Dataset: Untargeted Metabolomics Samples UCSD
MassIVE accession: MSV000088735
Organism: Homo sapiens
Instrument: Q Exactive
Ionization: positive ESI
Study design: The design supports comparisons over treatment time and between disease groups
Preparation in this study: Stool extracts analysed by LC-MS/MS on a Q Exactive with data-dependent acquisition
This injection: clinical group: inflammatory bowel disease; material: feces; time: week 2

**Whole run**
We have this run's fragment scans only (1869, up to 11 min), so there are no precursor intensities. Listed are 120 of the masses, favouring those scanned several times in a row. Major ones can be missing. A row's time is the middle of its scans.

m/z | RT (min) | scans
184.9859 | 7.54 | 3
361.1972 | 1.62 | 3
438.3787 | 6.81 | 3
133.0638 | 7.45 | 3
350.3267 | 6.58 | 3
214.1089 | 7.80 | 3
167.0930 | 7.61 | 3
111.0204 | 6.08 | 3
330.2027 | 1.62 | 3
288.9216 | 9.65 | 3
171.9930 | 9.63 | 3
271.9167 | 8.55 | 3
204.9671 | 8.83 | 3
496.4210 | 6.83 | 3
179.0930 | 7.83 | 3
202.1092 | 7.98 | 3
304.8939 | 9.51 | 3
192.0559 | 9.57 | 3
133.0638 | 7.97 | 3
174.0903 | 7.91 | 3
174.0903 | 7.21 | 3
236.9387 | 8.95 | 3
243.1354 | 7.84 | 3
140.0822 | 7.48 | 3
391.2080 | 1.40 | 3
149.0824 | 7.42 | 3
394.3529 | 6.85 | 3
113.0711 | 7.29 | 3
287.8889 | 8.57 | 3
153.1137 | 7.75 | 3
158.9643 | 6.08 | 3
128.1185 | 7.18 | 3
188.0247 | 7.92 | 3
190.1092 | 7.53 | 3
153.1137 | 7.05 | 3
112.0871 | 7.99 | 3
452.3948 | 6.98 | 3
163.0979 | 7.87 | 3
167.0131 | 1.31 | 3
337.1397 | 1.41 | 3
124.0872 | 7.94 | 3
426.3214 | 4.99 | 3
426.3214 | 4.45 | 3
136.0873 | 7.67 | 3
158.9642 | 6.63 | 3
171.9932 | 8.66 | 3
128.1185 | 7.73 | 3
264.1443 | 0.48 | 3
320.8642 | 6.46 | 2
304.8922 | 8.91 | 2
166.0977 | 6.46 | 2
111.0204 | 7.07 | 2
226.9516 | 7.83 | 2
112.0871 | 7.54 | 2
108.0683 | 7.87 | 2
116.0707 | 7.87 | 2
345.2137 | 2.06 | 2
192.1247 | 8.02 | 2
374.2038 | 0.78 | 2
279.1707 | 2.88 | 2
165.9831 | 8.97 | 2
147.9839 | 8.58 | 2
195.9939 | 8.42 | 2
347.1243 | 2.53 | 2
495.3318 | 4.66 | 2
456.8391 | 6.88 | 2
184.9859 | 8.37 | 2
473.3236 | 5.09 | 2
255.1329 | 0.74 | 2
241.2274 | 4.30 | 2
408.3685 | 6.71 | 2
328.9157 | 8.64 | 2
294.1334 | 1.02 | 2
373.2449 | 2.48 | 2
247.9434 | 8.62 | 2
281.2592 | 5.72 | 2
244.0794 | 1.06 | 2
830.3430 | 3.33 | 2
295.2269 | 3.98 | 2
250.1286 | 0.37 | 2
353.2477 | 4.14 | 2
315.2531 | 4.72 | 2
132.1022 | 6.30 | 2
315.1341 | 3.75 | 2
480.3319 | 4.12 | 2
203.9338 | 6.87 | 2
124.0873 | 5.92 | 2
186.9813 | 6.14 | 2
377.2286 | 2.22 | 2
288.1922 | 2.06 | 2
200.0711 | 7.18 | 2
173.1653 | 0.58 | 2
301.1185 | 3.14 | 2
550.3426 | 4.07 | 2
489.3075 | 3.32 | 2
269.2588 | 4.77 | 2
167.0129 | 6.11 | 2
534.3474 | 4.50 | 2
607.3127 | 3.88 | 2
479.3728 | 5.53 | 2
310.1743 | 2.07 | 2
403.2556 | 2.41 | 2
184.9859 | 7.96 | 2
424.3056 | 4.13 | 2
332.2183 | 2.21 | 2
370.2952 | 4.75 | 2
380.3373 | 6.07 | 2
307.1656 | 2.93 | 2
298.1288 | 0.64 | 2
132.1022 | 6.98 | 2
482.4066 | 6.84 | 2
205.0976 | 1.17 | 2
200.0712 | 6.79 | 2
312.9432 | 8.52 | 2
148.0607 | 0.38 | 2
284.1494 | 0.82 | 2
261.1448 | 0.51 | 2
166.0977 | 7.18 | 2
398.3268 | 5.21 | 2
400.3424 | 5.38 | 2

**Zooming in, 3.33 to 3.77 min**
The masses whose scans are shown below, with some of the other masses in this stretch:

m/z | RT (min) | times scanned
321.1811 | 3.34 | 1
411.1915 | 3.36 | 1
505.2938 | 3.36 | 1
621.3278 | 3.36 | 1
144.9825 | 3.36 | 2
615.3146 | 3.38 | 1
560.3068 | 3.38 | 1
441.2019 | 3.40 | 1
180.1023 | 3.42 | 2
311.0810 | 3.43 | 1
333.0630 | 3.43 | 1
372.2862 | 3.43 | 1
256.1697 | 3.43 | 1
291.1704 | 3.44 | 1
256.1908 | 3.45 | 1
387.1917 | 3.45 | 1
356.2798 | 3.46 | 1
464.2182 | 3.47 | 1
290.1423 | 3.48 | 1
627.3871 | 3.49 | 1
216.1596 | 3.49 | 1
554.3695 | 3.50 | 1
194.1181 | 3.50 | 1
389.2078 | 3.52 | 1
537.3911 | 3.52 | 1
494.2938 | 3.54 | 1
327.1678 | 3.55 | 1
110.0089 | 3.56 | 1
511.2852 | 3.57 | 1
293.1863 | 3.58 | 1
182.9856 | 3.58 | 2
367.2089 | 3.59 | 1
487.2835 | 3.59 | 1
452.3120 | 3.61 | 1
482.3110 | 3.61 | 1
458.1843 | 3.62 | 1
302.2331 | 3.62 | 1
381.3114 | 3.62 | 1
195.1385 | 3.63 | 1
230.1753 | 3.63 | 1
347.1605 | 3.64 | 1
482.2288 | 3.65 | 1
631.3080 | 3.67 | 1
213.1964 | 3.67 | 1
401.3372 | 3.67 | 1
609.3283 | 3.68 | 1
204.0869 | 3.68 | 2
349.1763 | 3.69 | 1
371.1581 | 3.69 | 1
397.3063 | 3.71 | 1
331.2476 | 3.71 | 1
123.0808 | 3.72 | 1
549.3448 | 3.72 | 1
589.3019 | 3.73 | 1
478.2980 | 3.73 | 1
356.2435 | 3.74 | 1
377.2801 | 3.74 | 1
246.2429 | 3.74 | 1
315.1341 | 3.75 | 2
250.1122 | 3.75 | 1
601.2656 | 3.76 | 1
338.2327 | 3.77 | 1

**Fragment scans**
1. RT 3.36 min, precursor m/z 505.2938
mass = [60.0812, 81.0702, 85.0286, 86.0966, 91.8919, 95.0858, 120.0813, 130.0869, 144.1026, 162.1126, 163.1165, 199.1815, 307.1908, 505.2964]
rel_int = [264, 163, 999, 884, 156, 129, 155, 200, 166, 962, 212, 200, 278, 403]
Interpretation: By mass alone: 162.1126 C7H16NO3+, 144.1026 C7H14NO2+, 130.0869 C6H12NO2+, 120.0813 C8H10N+, 95.0858 C7H11+, 86.0966 C5H12N+, 85.0286 C4H5O2+, 81.0702 C6H9+, 60.0812 C3H10N+. Commonly read as 120.0813 (phenylalanine immonium), 86.0966 (leucine or isoleucine immonium), 85.0286 (the acylcarnitine marker), though other structures fit. Tentative formulas, best first: C24H45N2O7S+, score 0.09. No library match.

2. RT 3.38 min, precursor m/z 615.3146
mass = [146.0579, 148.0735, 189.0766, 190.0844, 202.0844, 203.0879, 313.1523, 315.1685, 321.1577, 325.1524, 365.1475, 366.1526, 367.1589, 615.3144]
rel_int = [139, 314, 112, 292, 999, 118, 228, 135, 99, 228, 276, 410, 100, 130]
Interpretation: Tentatively Urobilinogen, CCC1=C(C)C(Cc2[nH]c(Cc3[nH]c(CC4NC(=O)C(C)=C4CC)c(C)c3CCC(=O)O)c(CCC(=O)O)c2C)NC1=O (C33H44N4O6, [M+Na]+). Likely class: Tetrapyrroles and derivatives.
Assigned peaks: 146.0579 C7H9NNaO+; 148.0735 C7H11NNaO+; 190.0844 C9H13NNaO2+; 202.0844 C10H13NNaO2+; 315.1685 C16H24N2NaO3+; 615.3144 C33H44N4NaO6+ precursor
Ranked candidates for C33H44N4O6 [M+Na]+: Urobilinogen, CCC1=C(C)C(Cc2[nH]c(Cc3[nH]c(CC4NC(=O)C(C)=C4CC)c(C)c3CCC(=O)O)c(CCC(=O)O)c2C)NC1=O, p=0.64; CCC1=C(C)C(Cc2[nH]c(Cc3[nH]c(CC4NC(=O)C(CC)=C4C)c(C)c3CCC(=O)O)c(CCC(=O)O)c2C)NC1=O, p=0.04; something else, p=0.32

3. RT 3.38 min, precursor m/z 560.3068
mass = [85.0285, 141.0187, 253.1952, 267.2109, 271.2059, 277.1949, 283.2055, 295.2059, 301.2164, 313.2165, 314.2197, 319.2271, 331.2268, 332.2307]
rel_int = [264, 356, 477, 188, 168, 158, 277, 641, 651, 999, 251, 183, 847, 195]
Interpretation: C27H46NO11+; most likely C27H42O11 as [M+NH4]+. No structure assigned. Likely class: Steroids and steroid derivatives.
Assigned peaks: 85.0285 C4H5O2+; 141.0187 C6H5O4+; 253.1952 C19H25+; 267.2109 C20H27+; 271.2059 C19H27O+; 277.1949 C21H25+; 283.2055 C20H27O+; 295.2059 C21H27O+; 301.2164 C20H29O2+; 319.2271 C20H31O3+; 331.2268 C21H31O3+
Ranked candidates for C27H42O11 [M+NH4]+: CC12CCC(OC3OC(C(=O)O)C(O)C(O)C3O)CC1CCC1C2C(O)CC2(C)C1CCC2(O)C(=O)CO, p=0.12; Cortolone-3-glucuronide, CC12CC(OC3OC(C(=O)O)C(O)C(O)C3O)CCC1CCC1C2C(=O)CC2(C)C1CCC2(O)C(O)CO, p=0.09; something else, p=0.79

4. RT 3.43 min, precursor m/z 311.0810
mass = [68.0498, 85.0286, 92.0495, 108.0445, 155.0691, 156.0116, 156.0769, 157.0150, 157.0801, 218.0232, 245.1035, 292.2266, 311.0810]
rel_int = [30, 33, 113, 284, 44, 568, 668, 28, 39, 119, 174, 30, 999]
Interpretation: Putatively Sulfadimethoxine (C12H14N4O4S, [M+H]+): COc1cc(NS(=O)(=O)c2ccc(N)cc2)nc(OC)n1 Ambiguous: Sulfadoxine (COc1ncnc(NS(=O)(=O)c2ccc(N)cc2)c1OC) fits too. Class: Benzenoids > Benzene and substituted derivatives.
Assigned peaks: 92.0495 C6H6N+; 108.0445 C6H6NO+; 156.0116 C6H6NO2S+; 156.0769 C6H10N3O2+; 218.0232 C6H8N3O4S+ (loss of C6H7N); 245.1035 C12H13N4O2+ (loss of H2O2S); 311.0810 C12H15N4O4S+ precursor

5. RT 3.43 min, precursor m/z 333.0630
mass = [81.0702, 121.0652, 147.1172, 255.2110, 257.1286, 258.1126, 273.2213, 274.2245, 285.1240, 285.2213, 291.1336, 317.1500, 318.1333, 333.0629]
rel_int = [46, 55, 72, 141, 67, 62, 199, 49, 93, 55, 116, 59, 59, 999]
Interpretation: Appears at about the same time as scan 4, and together they fit one molecule, C12H14N4O4S, as [M+H]+ there and [M+Na]+ here. That would make the ion C12H14N4NaO4S+.

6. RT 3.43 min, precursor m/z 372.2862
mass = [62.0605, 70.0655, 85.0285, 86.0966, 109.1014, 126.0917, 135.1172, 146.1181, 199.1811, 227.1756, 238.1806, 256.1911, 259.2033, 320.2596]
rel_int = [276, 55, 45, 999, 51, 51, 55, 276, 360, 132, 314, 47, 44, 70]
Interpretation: C19H38N3O4+; most likely C19H37N3O4 as [M+H]+. No structure assigned.
Assigned peaks: 62.0605 C2H8NO+; 70.0655 C4H8N+; 85.0285 C4H5O2+; 86.0966 C5H12N+; 109.1014 C8H13+; 126.0917 C7H12NO+; 135.1172 C10H15+; 146.1181 C7H16NO2+; 199.1811 C11H23N2O+; 227.1756 C12H23N2O2+; 238.1806 C14H24NO2+; 256.1911 C14H26NO3+

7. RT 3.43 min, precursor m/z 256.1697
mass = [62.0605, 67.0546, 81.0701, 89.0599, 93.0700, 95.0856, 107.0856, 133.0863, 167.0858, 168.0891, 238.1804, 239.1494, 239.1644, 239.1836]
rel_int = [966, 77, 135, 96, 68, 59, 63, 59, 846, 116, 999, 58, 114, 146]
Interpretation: Best ion formula, uncertain: C17H22NO+. Likely class: Benzene and substituted derivatives.
Assigned peaks: 62.0605 C2H8NO+; 67.0546 C5H7+; 81.0701 C6H9+; 93.0700 C7H9+; 95.0856 C7H11+; 107.0856 C8H11+; 167.0858 C13H11+ (loss of C4H11NO)

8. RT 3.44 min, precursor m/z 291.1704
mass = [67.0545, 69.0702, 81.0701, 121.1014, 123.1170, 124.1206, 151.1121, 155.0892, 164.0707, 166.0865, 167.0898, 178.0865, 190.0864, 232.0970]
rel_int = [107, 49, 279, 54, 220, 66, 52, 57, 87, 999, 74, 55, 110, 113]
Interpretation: C16H23N2O3+; most likely C16H22N2O3 as [M+H]+. No structure assigned.
Assigned peaks: 67.0545 C5H7+; 69.0702 C5H9+; 81.0701 C6H9+; 121.1014 C9H13+; 123.1170 C9H15+; 151.1121 C10H15O+; 164.0707 C9H10NO2+; 166.0865 C9H12NO2+; 178.0865 C10H12NO2+; 190.0864 C11H12NO2+; 232.0970 C13H14NO3+ (loss of C3H9N)

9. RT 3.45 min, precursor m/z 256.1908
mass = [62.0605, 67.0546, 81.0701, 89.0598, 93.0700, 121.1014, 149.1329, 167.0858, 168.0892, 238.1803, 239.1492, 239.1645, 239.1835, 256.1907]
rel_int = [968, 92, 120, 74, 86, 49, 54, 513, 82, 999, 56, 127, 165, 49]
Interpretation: Tentatively the lipid NAE 12:2;O (C14H25NO3, [M+H]+).
Assigned peaks: 62.0605 C2H8NO+; 67.0546 C5H7+; 81.0701 C6H9+; 93.0700 C7H9+; 121.1014 C9H13+; 149.1329 C11H17+; 238.1803 C14H24NO2+ (loss of H2O); 239.1645 C14H23O3+ (loss of NH3); 256.1907 C14H26NO3+ precursor

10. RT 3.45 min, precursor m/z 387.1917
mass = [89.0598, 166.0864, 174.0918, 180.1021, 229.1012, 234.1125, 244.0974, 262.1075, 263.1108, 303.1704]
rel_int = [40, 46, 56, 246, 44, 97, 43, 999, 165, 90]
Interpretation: Best ion formula, uncertain: C21H27N2O5+.
Assigned peaks: 166.0864 C9H12NO2+; 174.0918 C11H12NO+; 180.1021 C10H14NO2+; 229.1012 C18H13+; 234.1125 C13H16NO3+; 244.0974 C14H14NO3+; 262.1075 C14H16NO4+; 303.1704 C17H23N2O3+ (loss of C4H4O2)

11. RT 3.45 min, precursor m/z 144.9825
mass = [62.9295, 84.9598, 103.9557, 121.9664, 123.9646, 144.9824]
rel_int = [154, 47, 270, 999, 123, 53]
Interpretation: Likely inorganic or metal-containing ion.

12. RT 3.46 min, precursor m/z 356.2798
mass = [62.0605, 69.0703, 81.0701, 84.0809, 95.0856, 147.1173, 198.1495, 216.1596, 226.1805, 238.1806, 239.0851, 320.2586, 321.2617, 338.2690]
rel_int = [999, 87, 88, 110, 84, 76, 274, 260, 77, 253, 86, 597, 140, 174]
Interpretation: C20H38NO4+; most likely C20H37NO4 as [M+H]+. No structure assigned.
Assigned peaks: 62.0605 C2H8NO+; 69.0703 C5H9+; 81.0701 C6H9+; 84.0809 C5H10N+; 95.0856 C7H11+; 147.1173 C11H15+; 198.1495 C11H20NO2+; 216.1596 C11H22NO3+; 226.1805 C13H24NO2+; 238.1806 C14H24NO2+; 320.2586 C20H34NO2+ (loss of 2 H2O); 338.2690 C20H36NO3+ (loss of H2O)

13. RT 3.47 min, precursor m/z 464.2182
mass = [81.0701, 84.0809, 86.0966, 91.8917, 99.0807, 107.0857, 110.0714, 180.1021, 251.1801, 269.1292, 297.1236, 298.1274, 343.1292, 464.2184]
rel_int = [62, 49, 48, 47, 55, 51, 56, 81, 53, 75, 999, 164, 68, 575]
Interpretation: C26H30N3O5+; most likely C26H29N3O5 as [M+H]+. No structure assigned.
Assigned peaks: 81.0701 C6H9+; 84.0809 C5H10N+; 86.0966 C5H12N+; 99.0807 C6H11O+; 107.0857 C8H11+; 110.0714 C5H8N3+; 180.1021 C10H14NO2+; 251.1801 C19H23+; 269.1292 C16H17N2O2+; 297.1236 C17H17N2O3+; 343.1292 C18H19N2O5+; 464.2184 C26H30N3O5+ precursor

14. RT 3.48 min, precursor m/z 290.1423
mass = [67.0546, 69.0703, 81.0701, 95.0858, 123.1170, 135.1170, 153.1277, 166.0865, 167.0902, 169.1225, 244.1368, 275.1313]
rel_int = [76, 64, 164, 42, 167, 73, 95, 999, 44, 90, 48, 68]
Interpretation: C13H24NO4S+; most likely C13H23NO4S as [M+H]+. No structure assigned. Likely class: Carboxylic acids and derivatives.
Assigned peaks: 67.0546 C5H7+; 69.0703 C5H9+; 81.0701 C6H9+; 95.0858 C7H11+; 123.1170 C9H15+; 135.1170 C10H15+; 153.1277 C10H17O+; 166.0865 C9H12NO2+; 169.1225 C10H17O2+; 244.1368 C12H22NO2S+ (loss of CH2O2)

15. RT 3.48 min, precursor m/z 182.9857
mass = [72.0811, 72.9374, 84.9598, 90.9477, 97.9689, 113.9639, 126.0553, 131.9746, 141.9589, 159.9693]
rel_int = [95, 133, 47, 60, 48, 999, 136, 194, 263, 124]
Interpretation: Likely inorganic or metal-containing ion.

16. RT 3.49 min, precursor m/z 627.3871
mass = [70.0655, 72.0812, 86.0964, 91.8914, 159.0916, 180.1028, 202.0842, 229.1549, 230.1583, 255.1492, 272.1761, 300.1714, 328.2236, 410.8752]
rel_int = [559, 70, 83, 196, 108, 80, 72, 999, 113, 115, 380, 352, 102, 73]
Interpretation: C33H51N6O6+; most likely C33H50N6O6 as [M+H]+. No structure assigned. Likely class: Polypeptides.
Assigned peaks: 70.0655 C4H8N+; 72.0812 C4H10N+; 86.0964 C5H12N+; 159.0916 C10H11N2+; 180.1028 C10H14NO2+; 229.1549 C11H21N2O3+; 255.1492 C16H19N2O+; 272.1761 C16H22N3O+; 300.1714 C17H22N3O2+; 328.2236 C16H30N3O4+

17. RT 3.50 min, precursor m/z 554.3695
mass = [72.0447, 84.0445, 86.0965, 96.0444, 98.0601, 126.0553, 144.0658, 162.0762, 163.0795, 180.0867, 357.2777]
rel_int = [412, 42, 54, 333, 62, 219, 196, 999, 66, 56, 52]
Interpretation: C30H52NO8+; most likely C30H51NO8 as [M+H]+. No structure assigned. Likely class: Steroids and steroid derivatives.
Assigned peaks: 72.0447 C3H6NO+; 84.0445 C4H6NO+; 86.0965 C5H12N+; 96.0444 C5H6NO+; 98.0601 C5H8NO+; 126.0553 C6H8NO2+; 144.0658 C6H10NO3+; 162.0762 C6H12NO4+; 180.0867 C6H14NO5+

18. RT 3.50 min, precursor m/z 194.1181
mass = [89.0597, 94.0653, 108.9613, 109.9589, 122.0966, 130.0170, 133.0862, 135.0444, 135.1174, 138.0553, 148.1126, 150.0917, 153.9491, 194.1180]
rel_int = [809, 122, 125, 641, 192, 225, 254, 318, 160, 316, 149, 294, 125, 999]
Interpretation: Best ion formula, uncertain: C11H16NO2+.
Assigned peaks: 94.0653 C6H8N+; 122.0966 C8H12N+ (loss of C3H4O2); 135.0444 C8H7O2+ (loss of C3H9N); 135.1174 C10H15+ (loss of CHNO2); 138.0553 C7H8NO2+ (loss of C4H8); 148.1126 C10H14N+ (loss of CH2O2); 150.0917 C9H12NO+ (loss of C2H4O); 194.1180 C11H16NO2+ precursor
Ranked candidates: (4-carboxyphenyl)methyl-trimethylazanium, C[N+](C)(C)Cc1ccc(C(=O)O)cc1 as [M]+, p=0.29; 1,3-Benzodioxolylbutanamine, CCC(N)Cc1ccc2c(c1)OCO2 as [M+H]+, p=0.08; something else, p=0.63

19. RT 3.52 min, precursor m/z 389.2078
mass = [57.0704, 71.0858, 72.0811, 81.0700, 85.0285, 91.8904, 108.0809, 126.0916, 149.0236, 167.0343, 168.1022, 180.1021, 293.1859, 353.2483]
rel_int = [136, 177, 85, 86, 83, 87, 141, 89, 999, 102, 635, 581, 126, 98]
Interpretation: Best ion formula, uncertain: C21H29N2O5+.
Assigned peaks: 57.0704 C4H9+; 71.0858 C5H11+; 72.0811 C4H10N+; 81.0700 C6H9+; 85.0285 C4H5O2+; 108.0809 C7H10N+; 126.0916 C7H12NO+; 149.0236 C8H5O3+; 167.0343 C8H7O4+; 168.1022 C9H14NO2+; 180.1021 C10H14NO2+; 293.1859 C16H25N2O3+ (loss of C5H4O2)

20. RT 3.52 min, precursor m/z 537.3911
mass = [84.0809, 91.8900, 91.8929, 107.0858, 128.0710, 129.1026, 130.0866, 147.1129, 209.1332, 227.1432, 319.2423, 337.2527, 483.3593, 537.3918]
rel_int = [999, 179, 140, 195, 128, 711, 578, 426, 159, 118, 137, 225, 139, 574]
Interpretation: Tentative: Lys-CA (C30H52N2O6, [M+H]+), CC(CCC(=O)NC(CCCCN)C(=O)O)C1CCC2C3C(O)CC4CC(O)CCC4(C)C3CC(O)C12C, or a close isomer.
Assigned peaks: 84.0809 C5H10N+; 107.0858 C8H11+; 128.0710 C6H10NO2+; 129.1026 C6H13N2O+; 130.0866 C6H12NO2+; 147.1129 C6H15N2O2+; 209.1332 C16H17+; 227.1432 C16H19O+; 483.3593 C30H47N2O3+ (loss of 3 H2O); 537.3918 C30H53N2O6+ precursor

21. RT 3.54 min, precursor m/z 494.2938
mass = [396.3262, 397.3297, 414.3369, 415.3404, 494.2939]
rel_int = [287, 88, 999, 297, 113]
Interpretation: C27H44NO5S+; most likely C27H43NO5S as [M+H]+. No structure assigned.
Assigned peaks: 396.3262 C27H42NO+ (loss of H2O4S); 414.3369 C27H44NO2+ (loss of SO3); 494.2939 C27H44NO5S+ precursor

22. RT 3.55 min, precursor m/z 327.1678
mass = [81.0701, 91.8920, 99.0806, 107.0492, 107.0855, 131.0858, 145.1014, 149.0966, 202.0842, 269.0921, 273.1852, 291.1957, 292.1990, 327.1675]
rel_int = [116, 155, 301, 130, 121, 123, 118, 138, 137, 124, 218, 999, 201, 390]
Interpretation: By mass alone: 149.0966 C10H13O+, 145.1014 C11H13+, 131.0858 C10H11+, 107.0855 C8H11+, 107.0492 C7H7O+, 99.0806 C6H11O+, 81.0701 C6H9+. No formula scored well. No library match.

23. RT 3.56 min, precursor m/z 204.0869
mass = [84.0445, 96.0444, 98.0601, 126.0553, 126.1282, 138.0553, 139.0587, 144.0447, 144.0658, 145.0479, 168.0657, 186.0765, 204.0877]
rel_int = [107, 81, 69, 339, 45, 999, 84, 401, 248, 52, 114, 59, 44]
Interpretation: Likely N-acetylglucosamine, CC(=O)NC1C(O)OC(CO)C(O)C1O or a close isomer (C8H15NO6, [M+H-H2O]+). Likely class: Organooxygen compounds.
Assigned peaks: 84.0445 C4H6NO+; 96.0444 C5H6NO+; 98.0601 C5H8NO+; 126.0553 C6H8NO2+ (loss of C2H6O3); 138.0553 C7H8NO2+; 144.0658 C6H10NO3+ (loss of C2H4O2); 168.0657 C8H10NO3+ (loss of 2 H2O); 186.0765 C8H12NO4+ (loss of H2O); 204.0877 C8H14NO5+ precursor
Ranked candidates for C8H15NO6 [M+H-H2O]+: N-acetylglucosamine, CC(=O)NC1C(O)OC(CO)C(O)C1O, p=0.36; N-Acetyl-D-Mannosamine, CC(=O)NC(C=O)C(O)C(O)C(O)CO, p=0.05; something else, p=0.59

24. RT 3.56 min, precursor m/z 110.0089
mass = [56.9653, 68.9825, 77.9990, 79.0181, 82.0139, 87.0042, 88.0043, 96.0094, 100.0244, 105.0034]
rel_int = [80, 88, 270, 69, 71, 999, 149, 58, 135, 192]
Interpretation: Likely magnesium adduct ion: MgC3H4NO2+.

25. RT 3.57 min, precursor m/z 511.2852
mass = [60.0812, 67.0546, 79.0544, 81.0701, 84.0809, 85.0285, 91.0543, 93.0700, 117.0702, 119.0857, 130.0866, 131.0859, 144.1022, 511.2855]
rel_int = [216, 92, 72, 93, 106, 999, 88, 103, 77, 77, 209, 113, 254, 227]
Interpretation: By mass alone: 144.1022 C7H14NO2+, 131.0859 C10H11+, 130.0866 C6H12NO2+, 119.0857 C9H11+, 117.0702 C9H9+, 93.0700 C7H9+, 91.0543 C7H7+, 85.0285 C4H5O2+, 84.0809 C5H10N+, 81.0701 C6H9+, 79.0544 C6H7+, 67.0546 C5H7+, 60.0812 C3H10N+. Commonly read as 85.0285 (the acylcarnitine marker), though other structures fit. Tentative formulas, best first: C22H43N2O11+, score 0.15. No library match.

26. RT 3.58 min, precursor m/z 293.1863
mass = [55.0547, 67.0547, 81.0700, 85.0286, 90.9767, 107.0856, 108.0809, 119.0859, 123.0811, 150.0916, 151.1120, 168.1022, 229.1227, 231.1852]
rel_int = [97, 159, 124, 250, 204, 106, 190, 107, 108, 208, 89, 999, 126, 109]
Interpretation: Ion formula C16H25N2O3+; adduct and structure open. This scan alone may not settle the call.
Assigned peaks: 55.0547 C4H7+; 67.0547 C5H7+; 81.0700 C6H9+; 85.0286 C4H5O2+; 107.0856 C8H11+; 108.0809 C7H10N+; 119.0859 C9H11+; 123.0811 C8H11O+; 150.0916 C9H12NO+; 151.1120 C10H15O+; 168.1022 C9H14NO2+; 229.1227 C15H17O2+; 231.1852 C15H23N2+ (loss of CH2O3)

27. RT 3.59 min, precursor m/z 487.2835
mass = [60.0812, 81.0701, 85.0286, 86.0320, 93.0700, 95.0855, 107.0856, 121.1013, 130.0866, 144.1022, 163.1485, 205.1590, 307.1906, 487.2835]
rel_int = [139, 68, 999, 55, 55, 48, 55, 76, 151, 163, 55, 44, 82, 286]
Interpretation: Tentative formulas, best first: C24H43N2O6S+, score 0.64. If C24H43N2O6S+: assigned ions: 307.1906 C18H27O4+, 205.1590 C14H21O+, 163.1485 C12H19+, 144.1022 C7H14NO2+, 130.0866 C6H12NO2+, 121.1013 C9H13+, 107.0856 C8H11+, 95.0855 C7H11+, 93.0700 C7H9+, 85.0286 C4H5O2+, 81.0701 C6H9+, 60.0812 C3H10N+. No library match.

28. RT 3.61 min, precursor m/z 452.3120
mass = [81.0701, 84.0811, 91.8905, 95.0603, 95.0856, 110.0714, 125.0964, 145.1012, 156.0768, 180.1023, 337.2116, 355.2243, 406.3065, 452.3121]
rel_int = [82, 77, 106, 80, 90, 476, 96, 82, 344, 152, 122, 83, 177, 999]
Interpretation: C24H42N3O5+; most likely C24H41N3O5 as [M+H]+. No structure assigned.
Assigned peaks: 81.0701 C6H9+; 84.0811 C5H10N+; 95.0603 C5H7N2+; 95.0856 C7H11+; 110.0714 C5H8N3+; 125.0964 C8H13O+; 145.1012 C11H13+; 156.0768 C6H10N3O2+; 180.1023 C10H14NO2+; 337.2116 C18H29N2O4+; 355.2243 C18H31N2O5+ (loss of C6H11N); 406.3065 C23H40N3O3+ (loss of CH2O2); 452.3121 C24H42N3O5+ precursor
Ranked candidates for C24H41N3O5 [M+H]+: O=C(O)CCCCCCCCCCCCCCCCC(=O)NC(Cc1cnc[nH]1)C(=O)O (in silico), p=0.14; O=C(CCCCCCCC1OC1CCCCCCCCO)NC(Cc1cnc[nH]1)C(=O)O (in silico), p=0.06; something else, p=0.80

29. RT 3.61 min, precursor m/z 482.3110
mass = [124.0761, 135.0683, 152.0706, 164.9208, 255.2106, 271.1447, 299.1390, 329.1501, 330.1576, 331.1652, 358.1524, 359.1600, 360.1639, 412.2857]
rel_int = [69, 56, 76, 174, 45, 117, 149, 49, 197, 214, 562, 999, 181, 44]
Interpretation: Ion formula C26H44NO7+; adduct and structure open. This scan alone may not settle the call. Some main peaks are unassigned, so the spectrum may be mixed.

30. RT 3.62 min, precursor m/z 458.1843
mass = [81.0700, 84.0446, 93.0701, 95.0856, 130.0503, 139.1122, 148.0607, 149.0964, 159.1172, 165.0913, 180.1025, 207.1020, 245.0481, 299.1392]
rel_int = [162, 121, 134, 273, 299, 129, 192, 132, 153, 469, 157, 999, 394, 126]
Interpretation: By mass alone: 159.1172 C12H15+, 149.0964 C10H13O+, 139.1122 C9H15O+, 130.0503 C5H8NO3+, 95.0856 C7H11+, 93.0701 C7H9+, 84.0446 C4H6NO+, 81.0700 C6H9+. Tentative formulas, best first: C21H32NO8S+, score 0.45. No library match.

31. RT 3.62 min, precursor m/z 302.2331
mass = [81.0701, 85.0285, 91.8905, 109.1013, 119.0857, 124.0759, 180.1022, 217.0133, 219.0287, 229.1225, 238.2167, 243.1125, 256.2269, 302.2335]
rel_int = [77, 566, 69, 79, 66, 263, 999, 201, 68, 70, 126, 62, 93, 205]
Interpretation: Best ion formula, uncertain: C16H32NO4+. Some main peaks are unassigned, so the spectrum may be mixed.

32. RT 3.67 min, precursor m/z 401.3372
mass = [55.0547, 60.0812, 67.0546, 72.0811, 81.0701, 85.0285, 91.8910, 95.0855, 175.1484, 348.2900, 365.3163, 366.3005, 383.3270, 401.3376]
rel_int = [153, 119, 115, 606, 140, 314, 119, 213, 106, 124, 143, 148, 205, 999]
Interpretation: Ion formula C22H45N2O4+; adduct and structure open.
Assigned peaks: 55.0547 C4H7+; 60.0812 C3H10N+; 67.0546 C5H7+; 72.0811 C4H10N+; 81.0701 C6H9+; 85.0285 C4H5O2+; 95.0855 C7H11+; 175.1484 C13H19+; 348.2900 C22H38NO2+ (loss of 2 H2O + NH3); 365.3163 C22H41N2O2+ (loss of 2 H2O); 366.3005 C22H40NO3+ (loss of H2O + NH3); 383.3270 C22H43N2O3+ (loss of H2O); 401.3376 C22H45N2O4+ precursor

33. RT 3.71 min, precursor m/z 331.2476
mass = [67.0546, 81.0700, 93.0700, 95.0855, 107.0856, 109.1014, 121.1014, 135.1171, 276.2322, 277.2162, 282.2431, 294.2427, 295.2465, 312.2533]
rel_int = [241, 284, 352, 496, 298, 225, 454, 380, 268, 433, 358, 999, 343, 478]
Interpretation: Best ion formula, uncertain: C18H35O5+. Another ion of the same compound would help confirm this.
Assigned peaks: 67.0546 C5H7+; 81.0700 C6H9+; 93.0700 C7H9+; 95.0855 C7H11+; 107.0856 C8H11+; 109.1014 C8H13+; 121.1014 C9H13+; 135.1171 C10H15+; 277.2162 C18H29O2+ (loss of 3 H2O)

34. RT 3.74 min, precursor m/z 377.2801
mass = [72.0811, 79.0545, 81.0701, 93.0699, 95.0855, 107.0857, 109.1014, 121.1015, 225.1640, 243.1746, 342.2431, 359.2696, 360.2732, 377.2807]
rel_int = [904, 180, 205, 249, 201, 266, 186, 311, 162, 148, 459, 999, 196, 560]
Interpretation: C22H37N2O3+; most likely C22H36N2O3 as [M+H]+. No structure assigned.
Assigned peaks: 72.0811 C4H10N+; 79.0545 C6H7+; 81.0701 C6H9+; 93.0699 C7H9+; 95.0855 C7H11+; 107.0857 C8H11+; 109.1014 C8H13+; 121.1015 C9H13+; 243.1746 C17H23O+; 342.2431 C22H32NO2+ (loss of H2O + NH3); 359.2696 C22H35N2O2+ (loss of H2O); 377.2807 C22H37N2O3+ precursor

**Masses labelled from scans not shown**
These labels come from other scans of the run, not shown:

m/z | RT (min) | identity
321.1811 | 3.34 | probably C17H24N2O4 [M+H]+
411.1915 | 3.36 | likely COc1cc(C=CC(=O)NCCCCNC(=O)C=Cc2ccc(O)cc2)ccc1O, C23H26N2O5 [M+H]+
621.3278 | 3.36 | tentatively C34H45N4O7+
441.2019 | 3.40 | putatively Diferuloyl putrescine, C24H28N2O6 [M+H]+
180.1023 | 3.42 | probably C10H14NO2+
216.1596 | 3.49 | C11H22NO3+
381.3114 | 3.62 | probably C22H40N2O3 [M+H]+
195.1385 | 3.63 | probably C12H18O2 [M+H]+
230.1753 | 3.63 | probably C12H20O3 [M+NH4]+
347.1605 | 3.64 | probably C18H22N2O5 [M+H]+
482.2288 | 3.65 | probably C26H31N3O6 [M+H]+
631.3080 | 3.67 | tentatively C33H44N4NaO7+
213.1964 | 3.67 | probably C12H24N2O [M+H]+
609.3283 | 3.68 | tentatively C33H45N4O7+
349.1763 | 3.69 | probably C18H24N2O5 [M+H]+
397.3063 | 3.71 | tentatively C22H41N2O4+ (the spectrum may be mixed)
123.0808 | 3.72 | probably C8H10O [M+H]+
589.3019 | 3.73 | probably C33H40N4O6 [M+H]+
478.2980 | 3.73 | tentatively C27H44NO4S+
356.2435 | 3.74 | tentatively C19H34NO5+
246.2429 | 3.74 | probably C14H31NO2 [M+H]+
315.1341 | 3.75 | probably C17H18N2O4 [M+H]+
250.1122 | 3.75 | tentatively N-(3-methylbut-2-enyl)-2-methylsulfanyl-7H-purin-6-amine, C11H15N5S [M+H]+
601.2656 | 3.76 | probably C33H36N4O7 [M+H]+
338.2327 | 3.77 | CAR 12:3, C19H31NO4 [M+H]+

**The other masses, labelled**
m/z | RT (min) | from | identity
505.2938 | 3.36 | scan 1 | unassigned
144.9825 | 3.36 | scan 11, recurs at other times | probably an inorganic or metal-containing ion (perhaps background, or a peak's tail)
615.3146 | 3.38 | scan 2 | tentatively Urobilinogen, C33H44N4O6 [M+Na]+
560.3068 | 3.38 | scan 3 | probably C27H42O11 [M+NH4]+
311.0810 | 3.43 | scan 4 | putatively Sulfadimethoxine or an isomer, C12H14N4O4S [M+H]+, often an added standard
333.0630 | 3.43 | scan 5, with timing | probably [M+Na]+ of the molecule that gives 311.0810 (putatively Sulfadimethoxine or an isomer), often an added standard
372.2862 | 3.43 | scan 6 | probably C19H37N3O4 [M+H]+
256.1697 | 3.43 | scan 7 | tentatively C17H22NO+
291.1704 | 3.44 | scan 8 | probably C16H22N2O3 [M+H]+
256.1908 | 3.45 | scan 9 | tentatively NAE 12:2;O, C14H25NO3 [M+H]+
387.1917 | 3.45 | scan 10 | tentatively C21H27N2O5+
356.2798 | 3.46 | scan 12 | probably C20H37NO4 [M+H]+
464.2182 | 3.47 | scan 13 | probably C26H29N3O5 [M+H]+
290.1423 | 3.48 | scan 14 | probably C13H23NO4S [M+H]+
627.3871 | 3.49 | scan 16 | probably C33H50N6O6 [M+H]+
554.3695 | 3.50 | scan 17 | probably C30H51NO8 [M+H]+
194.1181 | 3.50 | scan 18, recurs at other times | tentatively C11H16NO2+ (perhaps background, or a peak's tail)
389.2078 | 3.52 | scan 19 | tentatively C21H29N2O5+
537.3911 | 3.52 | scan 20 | tentatively Lys-CA or an isomer, C30H52N2O6 [M+H]+
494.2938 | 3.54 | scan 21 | probably C27H43NO5S [M+H]+
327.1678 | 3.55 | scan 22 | unassigned
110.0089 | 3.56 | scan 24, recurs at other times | probably a magnesium adduct ion (perhaps background, or a peak's tail)
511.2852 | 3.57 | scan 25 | unassigned
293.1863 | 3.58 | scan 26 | probably C16H25N2O3+
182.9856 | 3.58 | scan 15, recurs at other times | probably an inorganic or metal-containing ion (perhaps background, or a peak's tail)
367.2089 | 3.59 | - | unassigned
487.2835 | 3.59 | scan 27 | unassigned
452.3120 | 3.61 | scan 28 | probably C24H41N3O5 [M+H]+
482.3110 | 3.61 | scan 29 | probably C26H44NO7+ (the spectrum may be mixed)
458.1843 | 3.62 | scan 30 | unassigned
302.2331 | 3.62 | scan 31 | tentatively C16H32NO4+ (the spectrum may be mixed)
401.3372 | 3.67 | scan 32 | C22H45N2O4+
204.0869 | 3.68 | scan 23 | likely N-acetylglucosamine or an isomer, C8H15NO6 [M+H-H2O]+
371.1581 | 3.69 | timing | probably [M+Na]+ of the molecule that gives 349.1763 (C18H24N2O5)
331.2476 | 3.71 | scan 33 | tentatively C18H35O5+
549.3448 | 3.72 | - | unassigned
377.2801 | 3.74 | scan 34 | probably C22H36N2O3 [M+H]+

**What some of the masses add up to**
- At 3.43 min, 2 masses probably come from one molecule, putatively Sulfadimethoxine or an isomer (C12H14N4O4S), often an added standard: 311.0810 [M+H]+ and 333.0630 [M+Na]+.
- At 3.69 min, 2 masses probably come from one molecule, C18H24N2O5: 349.1763 [M+H]+ and 371.1581 [M+Na]+.